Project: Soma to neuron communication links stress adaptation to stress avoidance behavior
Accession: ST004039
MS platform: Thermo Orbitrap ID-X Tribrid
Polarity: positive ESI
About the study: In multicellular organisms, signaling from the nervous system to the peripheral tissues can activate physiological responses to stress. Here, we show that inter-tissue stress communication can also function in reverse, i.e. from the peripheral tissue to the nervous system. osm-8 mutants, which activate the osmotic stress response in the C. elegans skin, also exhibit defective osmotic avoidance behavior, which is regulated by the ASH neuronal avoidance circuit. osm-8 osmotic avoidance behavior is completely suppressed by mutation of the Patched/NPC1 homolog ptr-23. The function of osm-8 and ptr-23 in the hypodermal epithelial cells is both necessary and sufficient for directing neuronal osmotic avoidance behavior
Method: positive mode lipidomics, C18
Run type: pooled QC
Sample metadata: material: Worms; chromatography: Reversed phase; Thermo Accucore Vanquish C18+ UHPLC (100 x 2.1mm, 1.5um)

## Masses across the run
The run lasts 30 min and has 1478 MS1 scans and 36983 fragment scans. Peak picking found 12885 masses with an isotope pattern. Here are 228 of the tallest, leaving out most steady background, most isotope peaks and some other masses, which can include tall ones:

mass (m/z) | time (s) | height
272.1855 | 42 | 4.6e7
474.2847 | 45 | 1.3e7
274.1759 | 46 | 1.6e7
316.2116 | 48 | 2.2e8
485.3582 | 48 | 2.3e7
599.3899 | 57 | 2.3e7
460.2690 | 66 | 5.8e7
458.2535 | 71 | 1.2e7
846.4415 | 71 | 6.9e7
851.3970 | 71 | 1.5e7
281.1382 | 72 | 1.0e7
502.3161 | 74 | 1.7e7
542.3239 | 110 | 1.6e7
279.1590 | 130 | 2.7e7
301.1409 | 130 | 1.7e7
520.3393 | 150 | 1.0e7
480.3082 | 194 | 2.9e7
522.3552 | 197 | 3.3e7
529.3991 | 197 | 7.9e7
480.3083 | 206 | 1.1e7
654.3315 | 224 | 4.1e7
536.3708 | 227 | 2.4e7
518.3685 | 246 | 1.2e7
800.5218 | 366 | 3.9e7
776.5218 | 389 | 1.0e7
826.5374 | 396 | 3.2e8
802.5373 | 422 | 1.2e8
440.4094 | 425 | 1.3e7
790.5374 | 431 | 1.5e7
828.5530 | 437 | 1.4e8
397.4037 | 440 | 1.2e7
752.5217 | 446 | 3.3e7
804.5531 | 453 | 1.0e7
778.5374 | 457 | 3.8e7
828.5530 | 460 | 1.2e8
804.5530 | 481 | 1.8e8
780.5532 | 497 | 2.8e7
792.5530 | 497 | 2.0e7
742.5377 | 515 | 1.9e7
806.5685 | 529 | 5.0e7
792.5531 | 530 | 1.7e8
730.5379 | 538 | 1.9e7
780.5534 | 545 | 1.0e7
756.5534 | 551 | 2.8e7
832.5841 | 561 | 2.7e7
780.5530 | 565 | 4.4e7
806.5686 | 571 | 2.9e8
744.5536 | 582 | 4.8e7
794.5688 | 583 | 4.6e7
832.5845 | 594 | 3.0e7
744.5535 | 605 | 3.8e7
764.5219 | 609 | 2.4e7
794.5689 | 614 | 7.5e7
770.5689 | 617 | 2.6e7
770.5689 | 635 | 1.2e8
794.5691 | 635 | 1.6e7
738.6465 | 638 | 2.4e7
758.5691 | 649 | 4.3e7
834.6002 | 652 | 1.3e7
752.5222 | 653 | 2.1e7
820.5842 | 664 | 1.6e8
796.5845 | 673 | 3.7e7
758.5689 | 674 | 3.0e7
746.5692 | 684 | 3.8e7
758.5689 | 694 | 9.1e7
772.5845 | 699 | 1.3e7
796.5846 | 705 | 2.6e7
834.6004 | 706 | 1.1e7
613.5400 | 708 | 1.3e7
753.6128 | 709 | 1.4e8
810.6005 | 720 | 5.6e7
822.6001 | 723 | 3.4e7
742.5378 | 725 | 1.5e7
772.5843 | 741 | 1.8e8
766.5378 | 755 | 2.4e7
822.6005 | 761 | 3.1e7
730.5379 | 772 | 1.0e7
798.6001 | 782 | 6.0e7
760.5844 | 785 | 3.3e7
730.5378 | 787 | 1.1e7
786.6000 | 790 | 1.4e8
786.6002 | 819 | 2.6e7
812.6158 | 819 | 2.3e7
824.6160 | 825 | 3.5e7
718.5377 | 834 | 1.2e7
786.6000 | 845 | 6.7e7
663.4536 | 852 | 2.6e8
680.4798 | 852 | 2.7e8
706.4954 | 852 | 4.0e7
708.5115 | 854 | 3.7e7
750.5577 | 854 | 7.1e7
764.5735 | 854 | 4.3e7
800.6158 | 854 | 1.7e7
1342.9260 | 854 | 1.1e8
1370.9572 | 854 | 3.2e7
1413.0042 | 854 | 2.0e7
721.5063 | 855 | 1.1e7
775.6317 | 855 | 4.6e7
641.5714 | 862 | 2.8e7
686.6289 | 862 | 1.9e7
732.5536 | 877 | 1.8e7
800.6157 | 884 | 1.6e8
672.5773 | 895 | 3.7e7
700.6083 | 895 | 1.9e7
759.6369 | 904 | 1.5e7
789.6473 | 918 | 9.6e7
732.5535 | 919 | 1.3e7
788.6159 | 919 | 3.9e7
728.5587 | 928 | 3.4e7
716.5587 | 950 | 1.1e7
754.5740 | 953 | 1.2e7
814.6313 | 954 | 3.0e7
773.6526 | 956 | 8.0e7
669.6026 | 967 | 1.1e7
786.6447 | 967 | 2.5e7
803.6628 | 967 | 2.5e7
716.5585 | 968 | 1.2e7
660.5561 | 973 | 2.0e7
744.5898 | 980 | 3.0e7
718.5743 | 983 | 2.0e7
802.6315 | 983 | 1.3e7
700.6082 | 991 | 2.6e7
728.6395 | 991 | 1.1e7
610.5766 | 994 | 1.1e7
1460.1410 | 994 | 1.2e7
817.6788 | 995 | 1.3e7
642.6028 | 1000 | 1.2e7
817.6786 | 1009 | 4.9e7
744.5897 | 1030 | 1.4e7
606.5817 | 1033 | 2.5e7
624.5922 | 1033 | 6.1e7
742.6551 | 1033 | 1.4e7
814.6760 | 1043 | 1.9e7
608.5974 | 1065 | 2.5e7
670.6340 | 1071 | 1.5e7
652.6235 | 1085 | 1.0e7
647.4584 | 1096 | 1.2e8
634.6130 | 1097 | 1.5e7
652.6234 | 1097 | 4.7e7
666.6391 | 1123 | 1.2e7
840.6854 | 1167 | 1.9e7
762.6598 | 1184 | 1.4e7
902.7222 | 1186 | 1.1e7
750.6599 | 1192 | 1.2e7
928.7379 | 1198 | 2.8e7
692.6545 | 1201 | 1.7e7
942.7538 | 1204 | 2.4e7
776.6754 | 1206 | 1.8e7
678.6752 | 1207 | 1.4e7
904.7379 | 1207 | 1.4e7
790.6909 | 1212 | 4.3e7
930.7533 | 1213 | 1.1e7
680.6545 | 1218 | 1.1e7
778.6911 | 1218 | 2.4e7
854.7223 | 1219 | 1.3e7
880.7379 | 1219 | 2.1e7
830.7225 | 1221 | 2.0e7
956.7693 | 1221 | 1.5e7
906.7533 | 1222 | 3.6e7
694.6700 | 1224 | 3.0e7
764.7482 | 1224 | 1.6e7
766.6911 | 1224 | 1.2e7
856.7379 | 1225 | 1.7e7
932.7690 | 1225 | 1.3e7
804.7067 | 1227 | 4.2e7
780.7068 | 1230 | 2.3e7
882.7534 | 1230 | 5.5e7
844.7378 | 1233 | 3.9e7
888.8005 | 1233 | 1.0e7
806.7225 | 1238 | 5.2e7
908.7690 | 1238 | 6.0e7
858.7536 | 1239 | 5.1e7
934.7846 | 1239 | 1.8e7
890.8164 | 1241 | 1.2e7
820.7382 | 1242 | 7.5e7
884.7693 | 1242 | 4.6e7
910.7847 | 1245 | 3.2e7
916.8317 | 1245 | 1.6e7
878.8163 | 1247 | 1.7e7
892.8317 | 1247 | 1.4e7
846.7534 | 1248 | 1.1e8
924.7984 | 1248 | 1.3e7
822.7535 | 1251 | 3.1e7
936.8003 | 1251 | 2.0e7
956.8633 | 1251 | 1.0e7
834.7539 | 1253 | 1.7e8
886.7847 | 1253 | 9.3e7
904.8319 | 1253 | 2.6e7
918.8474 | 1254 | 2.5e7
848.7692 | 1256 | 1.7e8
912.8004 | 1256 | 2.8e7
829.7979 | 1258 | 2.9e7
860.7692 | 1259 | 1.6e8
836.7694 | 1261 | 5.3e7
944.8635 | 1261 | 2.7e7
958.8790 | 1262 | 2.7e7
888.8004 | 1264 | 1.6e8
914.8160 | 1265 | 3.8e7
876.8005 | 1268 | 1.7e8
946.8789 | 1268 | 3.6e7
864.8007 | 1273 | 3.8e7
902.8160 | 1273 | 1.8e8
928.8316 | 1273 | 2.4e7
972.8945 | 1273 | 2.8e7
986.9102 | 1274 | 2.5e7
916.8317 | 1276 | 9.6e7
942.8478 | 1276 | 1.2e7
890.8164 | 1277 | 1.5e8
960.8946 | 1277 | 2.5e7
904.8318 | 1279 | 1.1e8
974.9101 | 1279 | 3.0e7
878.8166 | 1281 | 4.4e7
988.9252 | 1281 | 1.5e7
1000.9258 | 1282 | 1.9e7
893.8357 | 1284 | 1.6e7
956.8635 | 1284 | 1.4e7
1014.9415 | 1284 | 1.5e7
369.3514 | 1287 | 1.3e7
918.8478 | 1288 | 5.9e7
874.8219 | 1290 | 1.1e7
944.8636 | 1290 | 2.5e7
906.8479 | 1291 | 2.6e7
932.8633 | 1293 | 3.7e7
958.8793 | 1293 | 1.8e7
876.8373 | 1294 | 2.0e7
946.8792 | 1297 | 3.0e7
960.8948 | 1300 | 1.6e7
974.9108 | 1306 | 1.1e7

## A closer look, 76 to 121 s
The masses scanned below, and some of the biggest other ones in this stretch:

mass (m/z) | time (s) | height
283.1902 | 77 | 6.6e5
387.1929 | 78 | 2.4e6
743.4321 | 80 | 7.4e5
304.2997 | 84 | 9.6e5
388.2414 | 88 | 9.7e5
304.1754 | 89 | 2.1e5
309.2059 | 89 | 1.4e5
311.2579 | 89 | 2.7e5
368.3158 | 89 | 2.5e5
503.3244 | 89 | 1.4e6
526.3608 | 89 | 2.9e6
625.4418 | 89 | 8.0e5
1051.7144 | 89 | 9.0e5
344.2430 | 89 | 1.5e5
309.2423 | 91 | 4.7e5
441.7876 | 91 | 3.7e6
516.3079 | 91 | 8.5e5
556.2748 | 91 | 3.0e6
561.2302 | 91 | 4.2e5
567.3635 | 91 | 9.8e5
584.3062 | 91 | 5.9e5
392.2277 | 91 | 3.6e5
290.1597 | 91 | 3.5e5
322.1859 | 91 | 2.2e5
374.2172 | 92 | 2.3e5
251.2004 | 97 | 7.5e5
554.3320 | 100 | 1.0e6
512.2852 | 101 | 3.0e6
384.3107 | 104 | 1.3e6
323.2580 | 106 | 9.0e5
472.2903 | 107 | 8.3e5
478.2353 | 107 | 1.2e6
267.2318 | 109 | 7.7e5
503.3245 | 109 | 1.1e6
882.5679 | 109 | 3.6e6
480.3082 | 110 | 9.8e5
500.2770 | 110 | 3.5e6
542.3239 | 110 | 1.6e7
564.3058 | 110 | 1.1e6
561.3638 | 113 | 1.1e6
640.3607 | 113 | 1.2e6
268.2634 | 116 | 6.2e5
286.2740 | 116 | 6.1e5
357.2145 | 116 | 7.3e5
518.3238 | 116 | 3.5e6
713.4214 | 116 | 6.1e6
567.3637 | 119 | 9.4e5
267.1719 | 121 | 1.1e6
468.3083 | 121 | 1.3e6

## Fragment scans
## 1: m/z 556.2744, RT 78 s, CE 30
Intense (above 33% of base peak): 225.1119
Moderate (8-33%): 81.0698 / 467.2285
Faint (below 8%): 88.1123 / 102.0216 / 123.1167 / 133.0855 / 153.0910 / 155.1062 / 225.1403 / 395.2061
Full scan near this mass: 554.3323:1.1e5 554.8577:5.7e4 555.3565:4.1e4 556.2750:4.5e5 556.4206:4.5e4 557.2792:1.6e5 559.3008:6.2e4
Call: Ion C27H42NO11+, likely [M+NH4]+ of C27H38O11; structure open. Class: Carboxylic acids and derivatives.
Candidates for C27H38O11 [M+NH4]+, with the chance of each:
- 46% C=CC(=O)OCC(CC)(COCCC(=O)OCC(CC)(COC(=O)C=C)COC(=O)C=C)COC(=O)C=C
- 4% C=CC(=O)OCCC(=O)OCC(CC)(COCC(CC)(COC(=O)C=C)COC(=O)C=C)COC(=O)C=C (in silico)
- 50% none of these

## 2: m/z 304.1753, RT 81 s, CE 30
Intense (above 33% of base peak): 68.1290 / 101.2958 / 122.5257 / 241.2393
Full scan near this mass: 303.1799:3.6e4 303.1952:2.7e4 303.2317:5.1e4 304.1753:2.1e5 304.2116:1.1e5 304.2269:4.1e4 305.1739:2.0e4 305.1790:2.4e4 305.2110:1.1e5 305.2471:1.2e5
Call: Tentative composition C14H26NO6+. This scan alone may not settle the call. Much of the strong signal is not assigned to this ion.

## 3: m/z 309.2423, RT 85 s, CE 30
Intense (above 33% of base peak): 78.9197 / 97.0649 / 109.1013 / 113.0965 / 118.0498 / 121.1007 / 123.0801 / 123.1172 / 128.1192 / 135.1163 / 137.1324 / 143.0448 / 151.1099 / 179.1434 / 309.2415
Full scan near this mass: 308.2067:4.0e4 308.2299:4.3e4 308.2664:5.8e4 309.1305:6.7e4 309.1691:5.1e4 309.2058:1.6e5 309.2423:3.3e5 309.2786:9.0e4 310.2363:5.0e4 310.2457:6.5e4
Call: Composition C19H33O3+; not identified further. Possibly formed in the source.

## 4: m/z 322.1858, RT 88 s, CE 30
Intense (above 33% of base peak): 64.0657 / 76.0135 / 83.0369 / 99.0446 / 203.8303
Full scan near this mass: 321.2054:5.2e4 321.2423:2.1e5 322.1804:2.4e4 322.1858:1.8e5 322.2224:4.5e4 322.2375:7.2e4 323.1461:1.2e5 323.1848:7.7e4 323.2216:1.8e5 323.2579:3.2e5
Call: Tentative composition C14H28NO7+. Another ion of the same compound would help confirm this. Much of the strong signal is not assigned to this ion. The spectrum may be mixed.

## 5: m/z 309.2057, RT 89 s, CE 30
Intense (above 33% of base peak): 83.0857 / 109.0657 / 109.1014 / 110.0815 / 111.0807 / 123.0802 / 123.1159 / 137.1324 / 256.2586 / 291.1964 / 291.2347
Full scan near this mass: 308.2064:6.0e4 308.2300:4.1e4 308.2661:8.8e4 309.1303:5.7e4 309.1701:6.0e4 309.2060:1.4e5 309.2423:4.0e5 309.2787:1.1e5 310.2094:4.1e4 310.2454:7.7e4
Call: Tentative composition C18H29O4+. The spectrum may be mixed.

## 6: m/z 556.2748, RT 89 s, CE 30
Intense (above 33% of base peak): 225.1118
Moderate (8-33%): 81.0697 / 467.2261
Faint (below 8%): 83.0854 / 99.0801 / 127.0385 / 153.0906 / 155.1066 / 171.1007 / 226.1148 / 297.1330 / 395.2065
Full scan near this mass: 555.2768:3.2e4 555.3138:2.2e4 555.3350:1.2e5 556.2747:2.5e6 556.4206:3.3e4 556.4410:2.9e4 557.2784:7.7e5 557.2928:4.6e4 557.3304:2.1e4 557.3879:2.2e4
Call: Ion C27H42NO11+, likely [M+NH4]+ of C27H38O11; structure open. Class: Carboxylic acids and derivatives.
Candidates for C27H38O11 [M+NH4]+, with the chance of each:
- 46% C=CC(=O)OCC(CC)(COCCC(=O)OCC(CC)(COC(=O)C=C)COC(=O)C=C)COC(=O)C=C
- 4% C=CC(=O)OCCC(=O)OCC(CC)(COCC(CC)(COC(=O)C=C)COC(=O)C=C)COC(=O)C=C (in silico)
- 50% none of these

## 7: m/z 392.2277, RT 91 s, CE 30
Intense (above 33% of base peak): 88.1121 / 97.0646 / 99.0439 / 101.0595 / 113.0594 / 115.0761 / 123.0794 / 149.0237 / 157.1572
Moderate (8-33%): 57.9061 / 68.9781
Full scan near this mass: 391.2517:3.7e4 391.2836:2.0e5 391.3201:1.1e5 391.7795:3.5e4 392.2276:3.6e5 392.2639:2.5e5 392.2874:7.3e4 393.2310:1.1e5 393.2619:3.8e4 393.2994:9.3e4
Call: Tentative composition C18H34NO8+. The spectrum may be mixed.

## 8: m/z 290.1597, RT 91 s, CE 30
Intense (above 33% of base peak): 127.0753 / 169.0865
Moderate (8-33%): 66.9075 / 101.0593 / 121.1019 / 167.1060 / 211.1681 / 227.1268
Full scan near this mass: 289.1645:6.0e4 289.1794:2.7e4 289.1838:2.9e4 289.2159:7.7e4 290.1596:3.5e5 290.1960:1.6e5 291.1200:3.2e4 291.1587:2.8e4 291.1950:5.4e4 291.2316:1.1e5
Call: Ion C13H24NO6+, likely [M+NH4]+ of C13H20O6; structure open.

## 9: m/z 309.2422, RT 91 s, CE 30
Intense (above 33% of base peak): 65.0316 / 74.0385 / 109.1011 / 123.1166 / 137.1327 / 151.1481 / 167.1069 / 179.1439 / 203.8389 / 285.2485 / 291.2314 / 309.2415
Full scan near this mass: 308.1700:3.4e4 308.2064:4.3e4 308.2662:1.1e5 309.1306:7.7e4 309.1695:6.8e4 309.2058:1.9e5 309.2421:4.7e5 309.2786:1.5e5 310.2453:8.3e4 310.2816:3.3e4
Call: Tentative composition C19H33O3+. Possibly formed in the source. The spectrum may be mixed.

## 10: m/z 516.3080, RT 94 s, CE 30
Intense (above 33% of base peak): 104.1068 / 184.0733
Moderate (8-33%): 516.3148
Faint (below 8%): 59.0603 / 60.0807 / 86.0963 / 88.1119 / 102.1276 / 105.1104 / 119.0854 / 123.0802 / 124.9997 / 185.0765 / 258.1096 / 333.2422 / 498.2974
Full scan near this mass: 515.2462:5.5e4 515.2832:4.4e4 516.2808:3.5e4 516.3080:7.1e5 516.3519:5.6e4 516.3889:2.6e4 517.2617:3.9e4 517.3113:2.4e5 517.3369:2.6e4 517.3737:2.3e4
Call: Fragments are those of a lysophosphatidylcholine. Mass fits LPC 18:4, C26H46NO7P, as [M+H]+.

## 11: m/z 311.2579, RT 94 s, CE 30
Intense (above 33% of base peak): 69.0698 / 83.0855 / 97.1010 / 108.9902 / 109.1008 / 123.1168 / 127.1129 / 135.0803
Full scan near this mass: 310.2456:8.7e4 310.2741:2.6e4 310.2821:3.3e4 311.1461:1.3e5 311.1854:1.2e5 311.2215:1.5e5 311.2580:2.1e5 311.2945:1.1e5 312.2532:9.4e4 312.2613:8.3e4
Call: Composition C19H35O3+; not identified further.
Candidates for C19H34O3 [M+H]+, with the chance of each:
- 28% CCC(C)CC(C)CC(C)CC(C)C1=C(C)C(=O)C(C)(O)O1
- 72% none of these

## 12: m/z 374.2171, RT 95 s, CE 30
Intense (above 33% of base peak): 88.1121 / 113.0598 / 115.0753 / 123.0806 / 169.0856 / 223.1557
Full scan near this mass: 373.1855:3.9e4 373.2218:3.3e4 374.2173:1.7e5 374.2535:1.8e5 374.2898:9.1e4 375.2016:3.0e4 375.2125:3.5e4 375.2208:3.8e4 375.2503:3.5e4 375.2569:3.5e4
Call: Tentative composition C18H32NO7+. This scan alone may not settle the call. The spectrum may be mixed.

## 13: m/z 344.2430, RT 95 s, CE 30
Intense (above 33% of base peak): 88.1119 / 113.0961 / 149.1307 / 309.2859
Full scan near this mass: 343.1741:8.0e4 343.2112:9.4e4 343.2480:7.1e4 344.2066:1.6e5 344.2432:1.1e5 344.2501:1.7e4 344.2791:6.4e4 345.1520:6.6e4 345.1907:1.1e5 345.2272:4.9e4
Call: Tentative composition C18H34NO5+. The spectrum may be mixed.

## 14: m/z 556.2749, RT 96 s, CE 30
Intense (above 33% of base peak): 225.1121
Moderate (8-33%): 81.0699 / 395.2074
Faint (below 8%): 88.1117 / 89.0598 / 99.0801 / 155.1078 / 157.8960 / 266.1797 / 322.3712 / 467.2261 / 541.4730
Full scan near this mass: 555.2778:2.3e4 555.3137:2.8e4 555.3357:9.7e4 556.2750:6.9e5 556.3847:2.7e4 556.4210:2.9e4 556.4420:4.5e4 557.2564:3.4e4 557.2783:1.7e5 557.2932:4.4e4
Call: Ion C27H42NO11+, likely [M+NH4]+ of C27H38O11; structure open. Class: Carboxylic acids and derivatives.
Candidates for C27H38O11 [M+NH4]+, with the chance of each:
- 46% C=CC(=O)OCC(CC)(COCCC(=O)OCC(CC)(COC(=O)C=C)COC(=O)C=C)COC(=O)C=C
- 4% C=CC(=O)OCCC(=O)OCC(CC)(COCC(CC)(COC(=O)C=C)COC(=O)C=C)COC(=O)C=C (in silico)
- 50% none of these

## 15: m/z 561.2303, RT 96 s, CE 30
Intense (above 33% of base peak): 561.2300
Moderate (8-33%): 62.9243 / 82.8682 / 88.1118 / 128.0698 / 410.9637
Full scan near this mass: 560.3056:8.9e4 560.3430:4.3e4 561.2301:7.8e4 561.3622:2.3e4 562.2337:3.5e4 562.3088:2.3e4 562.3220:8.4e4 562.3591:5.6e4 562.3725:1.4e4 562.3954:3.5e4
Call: This mass peaks at the same time as that of scan 1, and the two masses fit one molecule, C27H38O11, as [M+NH4]+ there and [M+Na]+ here. That would make the ion C27H38NaO11+.

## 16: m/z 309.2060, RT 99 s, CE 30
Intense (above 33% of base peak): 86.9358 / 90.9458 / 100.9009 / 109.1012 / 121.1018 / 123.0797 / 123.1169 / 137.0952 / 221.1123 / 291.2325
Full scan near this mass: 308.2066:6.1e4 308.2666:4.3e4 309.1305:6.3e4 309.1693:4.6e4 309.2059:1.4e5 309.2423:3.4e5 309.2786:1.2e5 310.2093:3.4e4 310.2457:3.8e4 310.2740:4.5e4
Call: Tentative composition C18H29O4+. The spectrum may be mixed.

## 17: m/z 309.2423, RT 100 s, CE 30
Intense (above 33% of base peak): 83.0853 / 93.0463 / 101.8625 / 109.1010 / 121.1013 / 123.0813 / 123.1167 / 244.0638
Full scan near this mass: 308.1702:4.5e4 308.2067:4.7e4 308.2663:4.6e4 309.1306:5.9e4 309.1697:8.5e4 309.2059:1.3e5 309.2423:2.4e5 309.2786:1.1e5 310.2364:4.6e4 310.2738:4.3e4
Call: Tentative composition C19H33O3+. The spectrum may be mixed.
Candidates for C19H32O3 [M+H]+, with the chance of each:
- 16% 3-pentadec-1-enyloxolane-2,5-dione, CCCCCCCCCCCCCC=CC1CC(=O)OC1=O
- 84% none of these

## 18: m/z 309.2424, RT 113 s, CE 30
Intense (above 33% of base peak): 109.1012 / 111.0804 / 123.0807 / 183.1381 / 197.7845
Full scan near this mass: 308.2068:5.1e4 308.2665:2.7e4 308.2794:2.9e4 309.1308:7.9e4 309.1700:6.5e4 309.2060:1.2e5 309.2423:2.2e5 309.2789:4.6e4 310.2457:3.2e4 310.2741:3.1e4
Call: Composition C19H33O3+; not identified further.

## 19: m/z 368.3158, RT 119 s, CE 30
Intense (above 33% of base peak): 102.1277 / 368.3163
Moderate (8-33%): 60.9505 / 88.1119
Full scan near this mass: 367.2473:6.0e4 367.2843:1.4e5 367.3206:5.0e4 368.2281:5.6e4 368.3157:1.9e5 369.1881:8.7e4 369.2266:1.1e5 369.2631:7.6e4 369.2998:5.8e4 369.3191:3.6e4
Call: Tentative composition C22H42NO3+. The spectrum may be mixed.

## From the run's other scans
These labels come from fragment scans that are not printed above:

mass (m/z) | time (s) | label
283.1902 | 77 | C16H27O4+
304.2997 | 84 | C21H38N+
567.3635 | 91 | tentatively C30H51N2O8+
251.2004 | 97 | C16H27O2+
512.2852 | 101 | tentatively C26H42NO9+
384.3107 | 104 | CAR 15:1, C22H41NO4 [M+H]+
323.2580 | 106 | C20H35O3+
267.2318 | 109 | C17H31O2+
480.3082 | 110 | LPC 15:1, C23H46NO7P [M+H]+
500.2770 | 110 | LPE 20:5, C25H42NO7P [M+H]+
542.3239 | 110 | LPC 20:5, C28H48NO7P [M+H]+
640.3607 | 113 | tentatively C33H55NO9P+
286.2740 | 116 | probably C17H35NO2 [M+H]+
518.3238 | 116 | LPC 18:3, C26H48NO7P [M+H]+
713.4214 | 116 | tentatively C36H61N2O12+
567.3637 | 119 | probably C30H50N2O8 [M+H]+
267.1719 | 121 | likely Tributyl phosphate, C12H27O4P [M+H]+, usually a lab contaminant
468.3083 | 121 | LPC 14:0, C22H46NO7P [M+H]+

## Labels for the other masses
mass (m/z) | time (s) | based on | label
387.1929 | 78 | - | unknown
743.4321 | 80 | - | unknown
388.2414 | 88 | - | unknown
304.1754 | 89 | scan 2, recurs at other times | tentatively C14H26NO6+ (the spectrum may be mixed) (perhaps background, or a peak's tail)
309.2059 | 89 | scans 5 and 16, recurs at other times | tentatively C18H29O4+ (the spectrum may be mixed) (perhaps background, or a peak's tail)
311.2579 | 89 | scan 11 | C19H35O3+
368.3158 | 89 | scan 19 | tentatively C22H42NO3+ (the spectrum may be mixed)
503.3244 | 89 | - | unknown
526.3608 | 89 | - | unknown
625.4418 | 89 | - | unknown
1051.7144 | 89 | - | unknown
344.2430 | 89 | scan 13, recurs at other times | tentatively C18H34NO5+ (the spectrum may be mixed) (perhaps background, or a peak's tail)
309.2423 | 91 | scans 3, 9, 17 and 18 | C19H33O3+
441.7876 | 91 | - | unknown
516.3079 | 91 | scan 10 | LPC 18:4, C26H46NO7P [M+H]+
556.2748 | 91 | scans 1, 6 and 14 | probably C27H38O11 [M+NH4]+
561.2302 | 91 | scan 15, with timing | probably [M+Na]+ of the molecule that gives 556.2748 (C27H38O11)
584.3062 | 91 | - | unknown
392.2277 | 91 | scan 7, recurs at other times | tentatively C18H34NO8+ (the spectrum may be mixed) (perhaps background, or a peak's tail)
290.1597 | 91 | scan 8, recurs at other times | probably C13H20O6 [M+NH4]+ (perhaps background, or a peak's tail)
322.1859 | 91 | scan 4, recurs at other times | tentatively C14H28NO7+ (the spectrum may be mixed) (perhaps background, or a peak's tail)
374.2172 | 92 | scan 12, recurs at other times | tentatively C18H32NO7+ (the spectrum may be mixed) (perhaps background, or a peak's tail)
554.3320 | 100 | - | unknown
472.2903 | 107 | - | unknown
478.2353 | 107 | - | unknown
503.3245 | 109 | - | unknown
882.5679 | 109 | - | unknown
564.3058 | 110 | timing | probably [M+Na]+ of the molecule that gives 542.3239 (LPC 20:5)
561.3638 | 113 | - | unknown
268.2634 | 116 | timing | probably [M+H-H2O]+ of the molecule that gives 286.2740 (C17H35NO2)
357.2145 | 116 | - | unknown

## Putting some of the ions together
- At 91 s, 2 masses probably come from one molecule, C27H38O11: 556.2748 [M+NH4]+ and 561.2302 [M+Na]+.
- At 110 s, 2 masses probably come from one molecule, LPC 20:5 (C28H48NO7P): 542.3239 [M+H]+ and 564.3058 [M+Na]+.
- At 116 s, 2 masses probably come from one molecule, C17H35NO2: 286.2740 [M+H]+ and 268.2634 [M+H-H2O]+.